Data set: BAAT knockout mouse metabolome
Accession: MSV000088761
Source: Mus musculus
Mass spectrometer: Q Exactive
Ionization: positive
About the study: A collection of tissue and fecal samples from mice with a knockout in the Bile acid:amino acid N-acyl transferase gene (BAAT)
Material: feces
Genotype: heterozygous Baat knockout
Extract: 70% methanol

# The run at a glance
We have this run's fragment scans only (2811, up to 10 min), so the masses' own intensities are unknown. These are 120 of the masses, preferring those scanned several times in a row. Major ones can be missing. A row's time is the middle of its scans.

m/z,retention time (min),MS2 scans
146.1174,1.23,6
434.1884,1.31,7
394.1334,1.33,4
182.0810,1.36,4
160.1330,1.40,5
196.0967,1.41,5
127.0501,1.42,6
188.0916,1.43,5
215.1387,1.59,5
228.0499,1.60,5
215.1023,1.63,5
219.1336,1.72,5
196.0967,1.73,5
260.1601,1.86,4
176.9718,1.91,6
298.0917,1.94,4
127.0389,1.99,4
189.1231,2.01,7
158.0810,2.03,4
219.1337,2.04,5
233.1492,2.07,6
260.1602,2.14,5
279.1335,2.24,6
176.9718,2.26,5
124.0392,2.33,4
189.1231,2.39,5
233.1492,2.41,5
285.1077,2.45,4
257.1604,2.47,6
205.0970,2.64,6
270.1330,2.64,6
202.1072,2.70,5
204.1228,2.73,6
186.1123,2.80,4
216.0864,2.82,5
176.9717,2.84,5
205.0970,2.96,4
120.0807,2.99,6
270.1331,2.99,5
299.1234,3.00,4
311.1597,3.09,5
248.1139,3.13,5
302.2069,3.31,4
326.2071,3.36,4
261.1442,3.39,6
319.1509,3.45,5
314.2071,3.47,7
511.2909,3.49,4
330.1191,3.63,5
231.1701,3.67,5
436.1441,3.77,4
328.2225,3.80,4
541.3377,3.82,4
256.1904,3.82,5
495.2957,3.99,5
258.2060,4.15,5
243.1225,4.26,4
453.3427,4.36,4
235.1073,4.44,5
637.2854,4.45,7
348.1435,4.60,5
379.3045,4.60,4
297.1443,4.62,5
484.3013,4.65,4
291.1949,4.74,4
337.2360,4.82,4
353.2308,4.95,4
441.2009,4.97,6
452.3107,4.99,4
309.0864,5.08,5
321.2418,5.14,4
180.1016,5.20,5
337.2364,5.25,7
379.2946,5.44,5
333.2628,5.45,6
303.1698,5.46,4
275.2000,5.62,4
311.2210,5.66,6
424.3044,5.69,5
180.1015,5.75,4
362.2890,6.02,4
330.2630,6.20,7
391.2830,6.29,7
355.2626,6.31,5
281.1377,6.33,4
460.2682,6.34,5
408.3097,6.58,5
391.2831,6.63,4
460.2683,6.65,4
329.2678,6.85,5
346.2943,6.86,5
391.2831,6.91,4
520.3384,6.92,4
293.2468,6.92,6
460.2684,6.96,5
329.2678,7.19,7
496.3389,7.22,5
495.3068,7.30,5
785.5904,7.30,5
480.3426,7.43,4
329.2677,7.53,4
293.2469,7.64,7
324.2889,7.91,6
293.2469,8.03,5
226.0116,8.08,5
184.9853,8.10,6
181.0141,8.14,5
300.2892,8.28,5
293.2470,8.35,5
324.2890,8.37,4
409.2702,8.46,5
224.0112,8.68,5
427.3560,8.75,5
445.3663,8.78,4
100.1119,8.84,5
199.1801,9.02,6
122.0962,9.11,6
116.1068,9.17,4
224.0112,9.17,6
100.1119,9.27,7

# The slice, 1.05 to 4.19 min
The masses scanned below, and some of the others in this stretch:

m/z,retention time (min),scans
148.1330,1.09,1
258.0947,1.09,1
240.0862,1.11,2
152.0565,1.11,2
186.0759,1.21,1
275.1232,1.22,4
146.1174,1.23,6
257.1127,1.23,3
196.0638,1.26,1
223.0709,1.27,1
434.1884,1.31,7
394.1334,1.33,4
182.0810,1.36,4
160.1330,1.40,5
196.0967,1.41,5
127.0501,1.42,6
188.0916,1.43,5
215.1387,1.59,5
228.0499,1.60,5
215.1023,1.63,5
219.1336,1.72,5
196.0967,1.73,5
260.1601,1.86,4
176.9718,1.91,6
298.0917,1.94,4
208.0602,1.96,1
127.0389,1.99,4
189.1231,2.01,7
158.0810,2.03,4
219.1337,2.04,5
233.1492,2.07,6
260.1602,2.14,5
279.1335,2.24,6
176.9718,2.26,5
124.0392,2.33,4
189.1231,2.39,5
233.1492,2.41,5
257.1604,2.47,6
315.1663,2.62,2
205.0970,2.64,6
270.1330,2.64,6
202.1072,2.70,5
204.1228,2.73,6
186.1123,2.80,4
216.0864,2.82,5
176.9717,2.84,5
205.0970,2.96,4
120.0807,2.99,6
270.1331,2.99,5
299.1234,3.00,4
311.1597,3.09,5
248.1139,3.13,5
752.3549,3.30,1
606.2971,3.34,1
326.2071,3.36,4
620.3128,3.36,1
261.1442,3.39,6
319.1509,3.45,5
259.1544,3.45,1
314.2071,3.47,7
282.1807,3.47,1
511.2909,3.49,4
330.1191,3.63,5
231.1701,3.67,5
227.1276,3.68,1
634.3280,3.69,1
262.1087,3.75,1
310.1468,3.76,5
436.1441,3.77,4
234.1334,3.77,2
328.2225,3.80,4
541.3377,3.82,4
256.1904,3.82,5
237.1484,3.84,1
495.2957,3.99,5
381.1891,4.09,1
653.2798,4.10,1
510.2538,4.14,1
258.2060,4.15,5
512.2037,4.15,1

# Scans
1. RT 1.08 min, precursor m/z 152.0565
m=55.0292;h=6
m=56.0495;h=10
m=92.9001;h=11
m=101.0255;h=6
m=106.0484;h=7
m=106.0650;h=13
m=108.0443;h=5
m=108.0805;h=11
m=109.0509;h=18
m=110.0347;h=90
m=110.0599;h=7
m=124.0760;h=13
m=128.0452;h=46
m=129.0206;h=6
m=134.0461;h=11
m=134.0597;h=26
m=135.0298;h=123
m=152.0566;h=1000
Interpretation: Ion formula C5H6N5O+; adduct and structure open. Confidence 1.00.
Peak assignments: 55.0292 = C2H3N2+ (loss of C3H3N3O) | 56.0495 = C3H6N+ (loss of C2N4O) | 109.0509 = C4H5N4+ (loss of HNCO) | 110.0347 = C4H4N3O+ (loss of CH2N2) | 134.0461 = C5H4N5+ (loss of H2O) | 135.0298 = C5H3N4O+ (loss of NH3) | 152.0566 = C5H6N5O+ (precursor)

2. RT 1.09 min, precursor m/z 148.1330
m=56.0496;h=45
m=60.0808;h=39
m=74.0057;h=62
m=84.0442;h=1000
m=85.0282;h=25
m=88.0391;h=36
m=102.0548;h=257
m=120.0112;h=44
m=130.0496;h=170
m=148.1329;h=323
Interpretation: Best ion formula, uncertain: C7H18NO2+. The call may need more than this one scan. Much of the strong signal is not assigned to this ion.

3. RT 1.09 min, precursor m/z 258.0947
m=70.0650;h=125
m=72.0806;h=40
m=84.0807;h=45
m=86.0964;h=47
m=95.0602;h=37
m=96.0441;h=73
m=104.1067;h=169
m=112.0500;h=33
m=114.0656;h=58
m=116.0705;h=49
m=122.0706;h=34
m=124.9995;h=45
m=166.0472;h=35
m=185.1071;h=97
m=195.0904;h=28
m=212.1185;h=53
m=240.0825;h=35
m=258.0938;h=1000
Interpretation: Likely Methyl 2-acetamido-2-deoxy-glucopyranoside, COC1OC(CO)C(O)C(O)C1NC(C)=O or a close isomer (C9H17NO6, [M+Na]+). Another ion of the same compound would help confirm this. Confidence 0.73.
Peak assignments: 70.0650 = C4H8N+ | 72.0806 = C4H10N+ | 84.0807 = C5H10N+ | 86.0964 = C5H12N+ | 96.0441 = C5H6NO+ | 104.1067 = C5H14NO+ | 116.0705 = C5H10NO2+ | 166.0472 = C6H9NNaO3+ (loss of C3H8O3) | 258.0938 = C9H17NNaO6+ (precursor)

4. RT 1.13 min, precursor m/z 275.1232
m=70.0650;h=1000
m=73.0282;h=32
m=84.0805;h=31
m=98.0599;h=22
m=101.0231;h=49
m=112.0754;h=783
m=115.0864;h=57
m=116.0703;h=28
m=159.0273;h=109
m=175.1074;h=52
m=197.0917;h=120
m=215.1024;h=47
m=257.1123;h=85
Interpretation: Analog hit: 2,5-Bis(acetylamino)pentanoic acid | CC(=O)NCCCC(NC(C)=O)C(=O)O | [M+H]+ | delta +58.0055 | +C2H2O2. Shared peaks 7, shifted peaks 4. So [M+H]+ of C11H18N2O6. The link is tentative.
Peak assignments: 70.0650 = C4H8N+ | 84.0805 = C5H10N+ | 112.0754 = C6H10NO+ | 115.0864 = C5H11N2O+ | 116.0703 = C5H10NO2+ | 175.1074 = C7H15N2O3+ | 197.0917 = C9H13N2O3+ (loss of C2H6O3) | 215.1024 = C9H15N2O4+ (loss of C2H4O2) | 257.1123 = C11H17N2O5+ (loss of H2O)

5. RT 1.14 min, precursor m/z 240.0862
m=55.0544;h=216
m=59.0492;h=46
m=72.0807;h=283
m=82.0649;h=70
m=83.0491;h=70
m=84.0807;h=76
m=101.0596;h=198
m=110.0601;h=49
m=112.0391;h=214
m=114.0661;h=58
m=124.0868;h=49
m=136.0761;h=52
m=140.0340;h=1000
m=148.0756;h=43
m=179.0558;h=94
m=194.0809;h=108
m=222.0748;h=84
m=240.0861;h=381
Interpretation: Ion formula C11H14NO5+; adduct and structure open. Confidence 0.99.
Peak assignments: 55.0544 = C4H7+ | 59.0492 = C3H7O+ | 72.0807 = C4H10N+ | 82.0649 = C5H8N+ | 83.0491 = C5H7O+ | 84.0807 = C5H10N+ | 101.0596 = C5H9O2+ | 110.0601 = C6H8NO+ | 112.0391 = C5H6NO2+ | 136.0761 = C8H10NO+ | 140.0340 = C6H6NO3+ | 148.0756 = C9H10NO+ (loss of C2H4O4) | 194.0809 = C10H12NO3+ (loss of CH2O2) | 222.0748 = C11H12NO4+ (loss of H2O) | 240.0861 = C11H14NO5+ (precursor)

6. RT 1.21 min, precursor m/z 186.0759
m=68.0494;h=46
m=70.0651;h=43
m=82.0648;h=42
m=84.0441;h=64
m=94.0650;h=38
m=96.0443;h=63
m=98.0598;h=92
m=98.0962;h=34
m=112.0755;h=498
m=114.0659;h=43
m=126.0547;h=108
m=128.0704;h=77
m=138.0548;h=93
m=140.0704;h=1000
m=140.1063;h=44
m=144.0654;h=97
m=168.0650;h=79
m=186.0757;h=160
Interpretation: Ion formula C8H12NO4+; adduct and structure open. Confidence 1.00.
Peak assignments: 68.0494 = C4H6N+ | 70.0651 = C4H8N+ | 82.0648 = C5H8N+ | 84.0441 = C4H6NO+ | 96.0443 = C5H6NO+ (loss of C3H6O3) | 98.0598 = C5H8NO+ (loss of C3H4O3) | 112.0755 = C6H10NO+ (loss of C2H2O3) | 126.0547 = C6H8NO2+ (loss of C2H4O2) | 128.0704 = C6H10NO2+ (loss of C2H2O2) | 138.0548 = C7H8NO2+ (loss of CH4O2) | 140.0704 = C7H10NO2+ (loss of CH2O2) | 144.0654 = C6H10NO3+ (loss of C2H2O) | 168.0650 = C8H10NO3+ (loss of H2O) | 186.0757 = C8H12NO4+ (precursor)

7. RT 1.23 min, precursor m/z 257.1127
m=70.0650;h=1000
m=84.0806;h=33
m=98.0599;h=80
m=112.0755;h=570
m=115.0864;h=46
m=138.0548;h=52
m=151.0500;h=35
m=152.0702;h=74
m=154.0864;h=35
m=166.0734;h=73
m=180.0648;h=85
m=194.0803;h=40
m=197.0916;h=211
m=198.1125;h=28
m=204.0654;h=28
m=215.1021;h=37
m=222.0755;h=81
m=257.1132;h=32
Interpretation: Appears at about the same time as scan 4, and the two masses fit one molecule, C11H18N2O6, as [M+H]+ there and [M+H-H2O]+ here. That would make the ion C11H17N2O5+.
Peak assignments: 70.0650 = C4H8N+ | 98.0599 = C5H8NO+ | 112.0755 = C6H10NO+ | 115.0864 = C5H11N2O+ | 138.0548 = C7H8NO2+ | 152.0702 = C8H10NO2+ | 180.0648 = C9H10NO3+ (loss of C2H7NO2) | 194.0803 = C10H12NO3+ (loss of CH5NO2) | 197.0916 = C9H13N2O3+ (loss of C2H4O2) | 222.0755 = C11H12NO4+ (loss of H2O + NH3) | 257.1132 = C11H17N2O5+ (precursor)

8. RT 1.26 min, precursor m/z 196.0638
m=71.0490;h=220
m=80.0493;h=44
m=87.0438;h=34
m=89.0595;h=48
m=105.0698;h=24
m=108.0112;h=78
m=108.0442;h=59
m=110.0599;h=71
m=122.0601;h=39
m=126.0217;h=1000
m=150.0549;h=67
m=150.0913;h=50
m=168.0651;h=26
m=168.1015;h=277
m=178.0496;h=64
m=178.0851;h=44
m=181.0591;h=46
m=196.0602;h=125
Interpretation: Likely formula C6H13NO4S ([M+H]+, ion C6H14NO4S+). Confidence 0.96.
Peak assignments: 71.0490 = C4H7O+ | 80.0493 = C5H6N+ | 89.0595 = C4H9O2+ | 108.0112 = C2H6NO2S+ (loss of C4H8O2) | 108.0442 = C6H6NO+ | 110.0599 = C6H8NO+ | 126.0217 = C2H8NO3S+ (loss of C4H6O)
Candidates for C6H13NO4S [M+H]+, with the chance of each: 0.21 2-(butanoylamino)ethanesulfonic acid, CCCC(=O)NCCS(=O)(=O)O (in silico) | 0.79 none of these

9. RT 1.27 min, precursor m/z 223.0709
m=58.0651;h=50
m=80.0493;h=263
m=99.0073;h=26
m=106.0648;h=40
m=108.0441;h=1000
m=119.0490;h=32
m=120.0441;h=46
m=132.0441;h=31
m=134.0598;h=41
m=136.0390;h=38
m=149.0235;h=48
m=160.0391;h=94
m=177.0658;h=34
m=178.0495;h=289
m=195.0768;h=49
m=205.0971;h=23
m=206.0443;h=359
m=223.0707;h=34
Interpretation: Best ion formula, uncertain: C10H11N2O4+. Confidence 0.64.
Peak assignments: 80.0493 = C5H6N+ | 106.0648 = C7H8N+ | 108.0441 = C6H6NO+ | 120.0441 = C7H6NO+ | 134.0598 = C8H8NO+ (loss of C2H3NO3) | 149.0235 = C8H5O3+ (loss of C2H6N2O) | 160.0391 = C9H6NO2+ (loss of CH5NO2) | 178.0495 = C9H8NO3+ (loss of CH3NO) | 195.0768 = C9H11N2O3+ (loss of CO) | 206.0443 = C10H8NO4+ (loss of NH3) | 223.0707 = C10H11N2O4+ (precursor)

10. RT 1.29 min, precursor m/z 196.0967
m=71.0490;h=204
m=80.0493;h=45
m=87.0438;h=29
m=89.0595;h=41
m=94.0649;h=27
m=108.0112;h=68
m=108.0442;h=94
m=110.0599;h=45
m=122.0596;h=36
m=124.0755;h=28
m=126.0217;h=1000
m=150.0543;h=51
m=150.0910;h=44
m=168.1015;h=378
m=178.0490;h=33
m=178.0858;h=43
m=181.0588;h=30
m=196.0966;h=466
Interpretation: Best ion formula, uncertain: C10H14NO3+.

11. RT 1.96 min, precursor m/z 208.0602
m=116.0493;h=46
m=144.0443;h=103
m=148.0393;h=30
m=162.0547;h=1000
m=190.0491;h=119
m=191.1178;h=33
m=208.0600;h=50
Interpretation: Likely formula C10H9NO4 ([M+H]+, ion C10H10NO4+). Confidence 0.96. Likely class: Indoles and derivatives.
Peak assignments: 116.0493 = C8H6N+ (loss of C2H4O4) | 144.0443 = C9H6NO+ (loss of CH2O2 + H2O) | 162.0547 = C9H8NO2+ (loss of CH2O2) | 190.0491 = C10H8NO3+ (loss of H2O) | 208.0600 = C10H10NO4+ (precursor)
Candidates for C10H9NO4 [M+H]+, with the chance of each: 0.14 2-(7-hydroxy-2-oxo-1,3-dihydroindol-3-yl)acetic acid, O=C(O)CC1C(=O)Nc2c(O)cccc21 | 0.05 2-(6-hydroxy-2-oxo-1,3-dihydroindol-3-yl)acetic acid, O=C(O)CC1C(=O)Nc2cc(O)ccc21 | 0.03 2-(5-hydroxy-2-oxo-1,3-dihydroindol-3-yl)acetic acid, O=C(O)CC1C(=O)Nc2ccc(O)cc21 (in silico) | 0.78 none of these

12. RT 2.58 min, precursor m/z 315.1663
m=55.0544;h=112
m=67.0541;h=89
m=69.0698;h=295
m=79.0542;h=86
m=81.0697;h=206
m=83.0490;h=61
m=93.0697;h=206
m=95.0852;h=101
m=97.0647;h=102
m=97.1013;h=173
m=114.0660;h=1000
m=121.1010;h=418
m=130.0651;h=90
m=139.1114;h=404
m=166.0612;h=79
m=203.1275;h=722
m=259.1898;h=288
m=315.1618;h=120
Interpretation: Best ion formula, uncertain: C13H23N4O5+. The call may need more than this one scan. Confidence 0.72.
Peak assignments: 55.0544 = C4H7+ | 67.0541 = C5H7+ | 69.0698 = C5H9+ | 79.0542 = C6H7+ | 81.0697 = C6H9+ | 83.0490 = C5H7O+ | 93.0697 = C7H9+ | 95.0852 = C7H11+ | 97.0647 = C6H9O+ | 97.1013 = C7H13+ | 114.0660 = C4H8N3O+ | 121.1010 = C9H13+ | 130.0651 = C9H8N+ | 139.1114 = C9H15O+ | 166.0612 = C7H8N3O2+ | 203.1275 = C10H19O4+

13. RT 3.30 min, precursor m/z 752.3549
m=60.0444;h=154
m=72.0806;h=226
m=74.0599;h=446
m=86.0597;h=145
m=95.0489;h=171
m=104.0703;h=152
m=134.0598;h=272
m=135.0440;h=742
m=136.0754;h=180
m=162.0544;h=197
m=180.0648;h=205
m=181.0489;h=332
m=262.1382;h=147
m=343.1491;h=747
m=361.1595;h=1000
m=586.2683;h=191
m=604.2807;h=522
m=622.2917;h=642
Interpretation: Fragments with one fitting formula: 136.0754 C8H10NO+, 104.0703 C4H10NO2+, 95.0489 C6H7O+, 86.0597 C4H8NO+, 74.0599 C3H8NO+, 72.0806 C4H10N+, 60.0444 C2H6NO+.

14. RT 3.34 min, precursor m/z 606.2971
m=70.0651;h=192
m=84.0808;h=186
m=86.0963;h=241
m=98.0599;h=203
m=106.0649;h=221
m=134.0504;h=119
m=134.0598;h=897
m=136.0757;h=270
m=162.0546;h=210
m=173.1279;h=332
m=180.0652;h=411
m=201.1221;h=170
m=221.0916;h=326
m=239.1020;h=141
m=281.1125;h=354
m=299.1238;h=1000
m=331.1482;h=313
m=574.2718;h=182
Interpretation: Neutral losses: CH4O to 574.2718. Fragments with one fitting formula: 136.0757 C8H10NO+, 106.0649 C7H8N+, 98.0599 C5H8NO+, 86.0963 C5H12N+, 84.0808 C5H10N+, 70.0651 C4H8N+.

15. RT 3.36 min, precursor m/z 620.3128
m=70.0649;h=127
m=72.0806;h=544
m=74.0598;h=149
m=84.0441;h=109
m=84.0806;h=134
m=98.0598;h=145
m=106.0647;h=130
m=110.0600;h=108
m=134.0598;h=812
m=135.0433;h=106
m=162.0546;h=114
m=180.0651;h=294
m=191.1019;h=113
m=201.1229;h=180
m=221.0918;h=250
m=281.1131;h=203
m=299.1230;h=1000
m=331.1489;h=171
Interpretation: Fragments with one fitting formula: 110.0600 C6H8NO+, 106.0647 C7H8N+, 98.0598 C5H8NO+, 84.0806 C5H10N+, 84.0441 C4H6NO+, 74.0598 C3H8NO+, 72.0806 C4H10N+, 70.0649 C4H8N+.

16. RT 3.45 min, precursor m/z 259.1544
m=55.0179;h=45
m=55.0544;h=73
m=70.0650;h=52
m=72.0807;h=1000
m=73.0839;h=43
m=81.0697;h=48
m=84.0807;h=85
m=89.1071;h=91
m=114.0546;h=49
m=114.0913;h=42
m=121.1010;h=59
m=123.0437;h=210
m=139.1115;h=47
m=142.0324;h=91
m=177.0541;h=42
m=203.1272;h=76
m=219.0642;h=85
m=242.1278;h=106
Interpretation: Candidate ion formulas, none certain: C14H19N4O+, score 0.89. The first would be C14H18N4O as [M+H]+. If C14H19N4O+: fragments: 242.1278 C14H16N3O+, 139.1115 C9H15O+, 121.1010 C9H13+, 114.0913 C6H12NO+, 89.1071 C4H13N2+, 84.0807 C5H10N+, 81.0697 C6H9+, 72.0807 C4H10N+, 70.0650 C4H8N+, 55.0544 C4H7+, 55.0179 C3H3O+. Neutral losses: NH3 to 242.1278.

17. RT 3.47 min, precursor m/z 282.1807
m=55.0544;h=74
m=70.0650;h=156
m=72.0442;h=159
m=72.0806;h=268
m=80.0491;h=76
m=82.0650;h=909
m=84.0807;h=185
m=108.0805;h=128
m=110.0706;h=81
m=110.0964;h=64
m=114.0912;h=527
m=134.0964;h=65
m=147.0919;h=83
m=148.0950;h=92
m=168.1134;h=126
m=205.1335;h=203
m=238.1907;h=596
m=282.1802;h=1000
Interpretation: Ion formula C14H24N3O3+; adduct and structure open. A better scan would help confirm this. Confidence 0.94.
Peak assignments: 55.0544 = C4H7+ | 70.0650 = C4H8N+ | 72.0442 = C3H6NO+ | 72.0806 = C4H10N+ | 80.0491 = C5H6N+ | 82.0650 = C5H8N+ | 84.0807 = C5H10N+ | 108.0805 = C7H10N+ | 110.0706 = C5H8N3+ | 110.0964 = C7H12N+ | 114.0912 = C6H12NO+ | 134.0964 = C9H12N+ | 147.0919 = C9H11N2+ | 168.1134 = C8H14N3O+ | 205.1335 = C12H17N2O+ (loss of C2H7NO2) | 238.1907 = C13H24N3O+ (loss of CO2) | 282.1802 = C14H24N3O3+ (precursor)

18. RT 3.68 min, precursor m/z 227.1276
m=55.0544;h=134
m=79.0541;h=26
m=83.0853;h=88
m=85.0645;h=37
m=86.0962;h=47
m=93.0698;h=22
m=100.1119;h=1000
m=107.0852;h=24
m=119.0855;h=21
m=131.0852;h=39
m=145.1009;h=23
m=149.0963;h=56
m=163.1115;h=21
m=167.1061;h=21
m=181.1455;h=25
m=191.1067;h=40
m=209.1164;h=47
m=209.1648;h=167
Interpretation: Ion formula C12H19O4+; adduct and structure open. A better scan would help confirm this. Much of the strong signal is not assigned to this ion.

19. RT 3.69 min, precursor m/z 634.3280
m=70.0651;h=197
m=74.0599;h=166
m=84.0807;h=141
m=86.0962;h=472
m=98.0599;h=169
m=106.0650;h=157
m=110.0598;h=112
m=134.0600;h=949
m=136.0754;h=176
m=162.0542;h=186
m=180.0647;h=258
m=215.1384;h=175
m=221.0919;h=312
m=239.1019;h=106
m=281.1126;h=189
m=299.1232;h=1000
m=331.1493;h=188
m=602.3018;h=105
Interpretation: Best ion formula, uncertain: C27H48N5O12+. Confidence 0.50.
Peak assignments: 70.0651 = C4H8N+ | 74.0599 = C3H8NO+ | 84.0807 = C5H10N+ | 86.0962 = C5H12N+ | 98.0599 = C5H8NO+ | 106.0650 = C7H8N+ | 110.0598 = C6H8NO+ | 134.0600 = C8H8NO+ | 136.0754 = C8H10NO+ | 162.0542 = C9H8NO2+ | 180.0647 = C9H10NO3+ | 215.1384 = C10H19N2O3+ | 221.0919 = C11H13N2O3+ | 239.1019 = C11H15N2O4+ | 281.1126 = C13H17N2O5+ | 299.1232 = C13H19N2O6+ | 331.1493 = C14H23N2O7+ | 602.3018 = C26H44N5O11+ (loss of CH4O)

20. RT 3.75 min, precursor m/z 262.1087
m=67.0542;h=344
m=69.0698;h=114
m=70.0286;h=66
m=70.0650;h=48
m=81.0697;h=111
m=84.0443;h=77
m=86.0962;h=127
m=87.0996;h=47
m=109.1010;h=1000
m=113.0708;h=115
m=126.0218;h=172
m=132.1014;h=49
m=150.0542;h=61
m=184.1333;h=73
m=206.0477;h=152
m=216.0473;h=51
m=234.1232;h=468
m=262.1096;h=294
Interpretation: Likely formula C11H19NO4S ([M+H]+, ion C11H20NO4S+). Confidence 0.70.
Peak assignments: 67.0542 = C5H7+ | 69.0698 = C5H9+ | 70.0286 = C3H4NO+ | 70.0650 = C4H8N+ | 81.0697 = C6H9+ | 84.0443 = C4H6NO+ | 86.0962 = C5H12N+ | 109.1010 = C8H13+ | 126.0218 = C2H8NO3S+ | 132.1014 = C6H14NO2+ | 150.0542 = C8H8NO2+ | 184.1333 = C10H18NO2+ (loss of CH2O2S) | 206.0477 = C7H12NO4S+ (loss of C4H8) | 262.1096 = C11H20NO4S+ (precursor)

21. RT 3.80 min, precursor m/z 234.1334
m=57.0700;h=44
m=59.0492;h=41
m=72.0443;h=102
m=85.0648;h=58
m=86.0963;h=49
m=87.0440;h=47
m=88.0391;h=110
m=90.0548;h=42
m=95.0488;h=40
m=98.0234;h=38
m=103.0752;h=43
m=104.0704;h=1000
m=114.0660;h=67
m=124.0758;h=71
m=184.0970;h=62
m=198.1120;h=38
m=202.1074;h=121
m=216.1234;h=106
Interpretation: Tentatively Methyl pantothenate, COC(=O)CCNC(=O)C(O)C(C)(C)CO (C10H19NO5, [M+H]+). Confidence 0.63. Likely class: Carboxylic acids and derivatives.
Peak assignments: 57.0700 = C4H9+ | 59.0492 = C3H7O+ | 72.0443 = C3H6NO+ | 85.0648 = C5H9O+ | 86.0963 = C5H12N+ | 87.0440 = C4H7O2+ | 88.0391 = C3H6NO2+ | 90.0548 = C3H8NO2+ | 95.0488 = C6H7O+ | 103.0752 = C5H11O2+ | 104.0704 = C4H10NO2+ | 124.0758 = C7H10NO+ | 184.0970 = C9H14NO3+ | 202.1074 = C9H16NO4+ (loss of CH4O) | 216.1234 = C10H18NO4+ (loss of H2O)
Candidates for C10H19NO5 [M+H]+, with the chance of each: 0.63 Methyl pantothenate, COC(=O)CCNC(=O)C(O)C(C)(C)CO | 0.37 none of these

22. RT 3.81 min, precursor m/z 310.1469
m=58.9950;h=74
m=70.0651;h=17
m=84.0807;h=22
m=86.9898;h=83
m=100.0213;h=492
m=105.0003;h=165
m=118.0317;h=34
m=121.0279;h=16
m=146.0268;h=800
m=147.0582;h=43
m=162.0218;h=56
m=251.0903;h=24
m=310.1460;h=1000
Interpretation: Candidate ion formulas, none certain: C16H24NO3S+, score 0.90. The first would be C16H23NO3S as [M+H]+. If C16H24NO3S+: assigned ions: 162.0218 C5H8NO3S+, 146.0268 C5H8NO2S+, 118.0317 C4H8NOS+, 105.0003 C3H5O2S+, 100.0213 C4H6NS+, 86.9898 C3H3OS+, 58.9950 C2H3S+.

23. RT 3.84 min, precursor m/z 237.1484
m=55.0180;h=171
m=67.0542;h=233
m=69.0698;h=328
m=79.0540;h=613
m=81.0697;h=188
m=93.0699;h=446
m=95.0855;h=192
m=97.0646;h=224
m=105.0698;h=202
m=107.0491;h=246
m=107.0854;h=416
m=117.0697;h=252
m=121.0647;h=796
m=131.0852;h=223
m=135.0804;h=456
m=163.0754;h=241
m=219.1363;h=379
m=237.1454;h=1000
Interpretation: Fragments with one fitting formula: 135.0804 C9H11O+, 131.0852 C10H11+, 121.0647 C8H9O+, 117.0697 C9H9+, 107.0854 C8H11+, 107.0491 C7H7O+, 105.0698 C8H9+, 97.0646 C6H9O+, 95.0855 C7H11+, 93.0699 C7H9+, 81.0697 C6H9+, 79.0540 C6H7+, 69.0698 C5H9+, 67.0542 C5H7+, 55.0180 C3H3O+.

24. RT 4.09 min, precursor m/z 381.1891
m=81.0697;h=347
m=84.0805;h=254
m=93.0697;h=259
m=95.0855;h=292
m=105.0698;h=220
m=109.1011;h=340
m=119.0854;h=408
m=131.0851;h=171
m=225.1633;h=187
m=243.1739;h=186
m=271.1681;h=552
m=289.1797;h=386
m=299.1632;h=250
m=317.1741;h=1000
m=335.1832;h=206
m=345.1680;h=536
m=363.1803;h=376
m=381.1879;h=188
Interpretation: Neutral losses: 2 H2O to 345.1680, CH2O2 to 335.1832, CH2O2 + H2O to 317.1741. Fragments with one fitting formula: 131.0851 C10H11+, 119.0854 C9H11+, 109.1011 C8H13+, 105.0698 C8H9+, 95.0855 C7H11+, 93.0697 C7H9+, 84.0805 C5H10N+, 81.0697 C6H9+.

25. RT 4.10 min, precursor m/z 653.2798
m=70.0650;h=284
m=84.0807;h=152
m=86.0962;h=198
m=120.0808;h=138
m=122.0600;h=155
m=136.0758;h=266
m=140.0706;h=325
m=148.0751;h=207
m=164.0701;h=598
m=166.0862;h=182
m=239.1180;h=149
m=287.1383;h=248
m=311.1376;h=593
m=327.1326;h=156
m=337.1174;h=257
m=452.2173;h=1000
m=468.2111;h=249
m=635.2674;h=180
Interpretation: Best ion formula, uncertain: C33H41N4O10+. Confidence 0.54.
Peak assignments: 70.0650 = C4H8N+ | 84.0807 = C5H10N+ | 86.0962 = C5H12N+ | 120.0808 = C8H10N+ | 122.0600 = C7H8NO+ | 136.0758 = C8H10NO+ | 140.0706 = C7H10NO2+ | 148.0751 = C9H10NO+ | 164.0701 = C9H10NO2+ | 166.0862 = C9H12NO2+ | 239.1180 = C15H15N2O+ | 287.1383 = C16H19N2O3+ | 311.1376 = C18H19N2O3+ | 327.1326 = C18H19N2O4+ | 337.1174 = C19H17N2O4+ | 452.2173 = C25H30N3O5+ | 468.2111 = C25H30N3O6+ | 635.2674 = C33H39N4O9+ (loss of H2O)

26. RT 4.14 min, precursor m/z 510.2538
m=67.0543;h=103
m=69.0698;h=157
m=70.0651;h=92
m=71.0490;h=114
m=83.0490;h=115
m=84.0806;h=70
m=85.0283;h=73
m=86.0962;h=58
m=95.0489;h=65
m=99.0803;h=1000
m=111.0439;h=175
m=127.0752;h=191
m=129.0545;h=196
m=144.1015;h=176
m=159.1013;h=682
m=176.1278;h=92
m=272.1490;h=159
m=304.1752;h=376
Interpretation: Likely formula C23H35N5O8 ([M+H]+, ion C23H36N5O8+). A better scan would help confirm this. Confidence 0.72.
Peak assignments: 67.0543 = C5H7+ | 69.0698 = C5H9+ | 70.0651 = C4H8N+ | 71.0490 = C4H7O+ | 83.0490 = C5H7O+ | 84.0806 = C5H10N+ | 85.0283 = C4H5O2+ | 86.0962 = C5H12N+ | 95.0489 = C6H7O+ | 99.0803 = C6H11O+ | 111.0439 = C6H7O2+ | 127.0752 = C7H11O2+ | 129.0545 = C6H9O3+ | 144.1015 = C7H14NO2+ | 159.1013 = C8H15O3+ | 176.1278 = C8H18NO3+

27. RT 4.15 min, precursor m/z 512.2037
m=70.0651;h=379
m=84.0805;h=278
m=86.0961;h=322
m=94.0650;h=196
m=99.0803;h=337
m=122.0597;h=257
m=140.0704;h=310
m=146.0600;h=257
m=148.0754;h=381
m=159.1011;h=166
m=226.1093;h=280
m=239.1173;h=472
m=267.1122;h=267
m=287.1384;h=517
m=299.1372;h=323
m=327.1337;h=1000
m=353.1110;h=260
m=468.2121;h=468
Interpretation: Fragments with one fitting formula: 159.1011 C8H15O3+, 140.0704 C7H10NO2+, 122.0597 C7H8NO+, 99.0803 C6H11O+, 94.0650 C6H8N+, 86.0961 C5H12N+, 84.0805 C5H10N+, 70.0651 C4H8N+.

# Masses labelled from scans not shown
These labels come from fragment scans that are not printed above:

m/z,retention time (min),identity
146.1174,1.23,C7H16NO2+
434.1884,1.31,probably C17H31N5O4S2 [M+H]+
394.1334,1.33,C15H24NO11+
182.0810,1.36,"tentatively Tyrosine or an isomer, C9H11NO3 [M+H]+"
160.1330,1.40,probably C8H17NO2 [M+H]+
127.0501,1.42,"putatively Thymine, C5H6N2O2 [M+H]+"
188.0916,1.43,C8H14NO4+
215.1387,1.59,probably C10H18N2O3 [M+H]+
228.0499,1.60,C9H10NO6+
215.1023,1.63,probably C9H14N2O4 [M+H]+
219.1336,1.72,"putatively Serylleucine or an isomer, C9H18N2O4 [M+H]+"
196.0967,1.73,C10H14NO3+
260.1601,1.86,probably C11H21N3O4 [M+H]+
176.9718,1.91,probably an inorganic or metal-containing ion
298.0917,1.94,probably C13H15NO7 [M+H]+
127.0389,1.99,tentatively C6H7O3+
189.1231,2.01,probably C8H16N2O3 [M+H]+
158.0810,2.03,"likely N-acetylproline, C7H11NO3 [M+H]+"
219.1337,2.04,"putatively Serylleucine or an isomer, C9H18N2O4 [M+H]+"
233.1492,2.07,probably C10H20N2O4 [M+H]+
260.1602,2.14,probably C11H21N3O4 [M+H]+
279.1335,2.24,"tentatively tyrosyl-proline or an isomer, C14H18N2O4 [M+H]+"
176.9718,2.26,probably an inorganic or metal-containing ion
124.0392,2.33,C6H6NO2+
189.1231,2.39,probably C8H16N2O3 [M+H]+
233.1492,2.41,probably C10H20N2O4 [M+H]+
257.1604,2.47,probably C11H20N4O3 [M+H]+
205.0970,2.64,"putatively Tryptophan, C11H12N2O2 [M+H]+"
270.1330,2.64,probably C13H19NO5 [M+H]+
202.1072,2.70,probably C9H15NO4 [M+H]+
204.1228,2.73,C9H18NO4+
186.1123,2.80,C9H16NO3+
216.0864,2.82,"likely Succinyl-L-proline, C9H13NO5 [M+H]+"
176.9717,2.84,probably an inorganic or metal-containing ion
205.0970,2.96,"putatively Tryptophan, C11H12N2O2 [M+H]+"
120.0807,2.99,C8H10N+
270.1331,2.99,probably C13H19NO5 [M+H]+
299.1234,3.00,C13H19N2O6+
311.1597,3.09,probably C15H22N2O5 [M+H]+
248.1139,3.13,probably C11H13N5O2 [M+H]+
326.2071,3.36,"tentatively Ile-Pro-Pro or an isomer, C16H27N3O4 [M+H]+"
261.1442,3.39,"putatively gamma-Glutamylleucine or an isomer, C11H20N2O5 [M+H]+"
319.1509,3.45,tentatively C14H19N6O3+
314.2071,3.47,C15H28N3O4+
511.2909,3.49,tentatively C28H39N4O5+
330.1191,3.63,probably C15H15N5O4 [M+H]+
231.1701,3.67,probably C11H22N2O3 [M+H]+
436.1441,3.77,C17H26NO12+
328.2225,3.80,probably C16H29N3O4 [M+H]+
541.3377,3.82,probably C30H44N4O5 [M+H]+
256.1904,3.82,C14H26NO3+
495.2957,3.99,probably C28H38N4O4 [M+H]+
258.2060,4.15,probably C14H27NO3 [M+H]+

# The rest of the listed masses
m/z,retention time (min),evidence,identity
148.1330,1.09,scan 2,tentatively C7H18NO2+ (the spectrum may be mixed)
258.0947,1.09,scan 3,"likely Methyl 2-acetamido-2-deoxy-glucopyranoside or an isomer, C9H17NO6 [M+Na]+"
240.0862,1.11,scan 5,C11H14NO5+
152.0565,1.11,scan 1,C5H6N5O+
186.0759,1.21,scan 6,C8H12NO4+
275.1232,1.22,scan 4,probably C11H18N2O6 [M+H]+
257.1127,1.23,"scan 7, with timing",probably [M+H-H2O]+ of the molecule that gives 275.1232 (C11H18N2O6)
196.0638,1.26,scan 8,probably C6H13NO4S [M+H]+
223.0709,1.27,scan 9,tentatively C10H11N2O4+
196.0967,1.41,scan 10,tentatively C10H14NO3+
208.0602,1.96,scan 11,probably C10H9NO4 [M+H]+
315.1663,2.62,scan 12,tentatively C13H23N4O5+
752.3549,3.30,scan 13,unassigned
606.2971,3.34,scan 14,unassigned
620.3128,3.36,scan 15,unassigned
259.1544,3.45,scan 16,unassigned
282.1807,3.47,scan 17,probably C14H24N3O3+
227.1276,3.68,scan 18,probably C12H19O4+ (the spectrum may be mixed)
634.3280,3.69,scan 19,tentatively C27H48N5O12+
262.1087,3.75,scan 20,probably C11H19NO4S [M+H]+
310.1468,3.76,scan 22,unassigned
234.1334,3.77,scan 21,"tentatively Methyl pantothenate, C10H19NO5 [M+H]+"
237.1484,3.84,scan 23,unassigned
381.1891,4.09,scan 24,unassigned
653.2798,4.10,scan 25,tentatively C33H41N4O10+
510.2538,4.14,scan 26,probably C23H35N5O8 [M+H]+
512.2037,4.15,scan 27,unassigned

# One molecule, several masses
- At 1.22 min, 2 masses probably come from one molecule, C11H18N2O6: 275.1232 [M+H]+ and 257.1127 [M+H-H2O]+.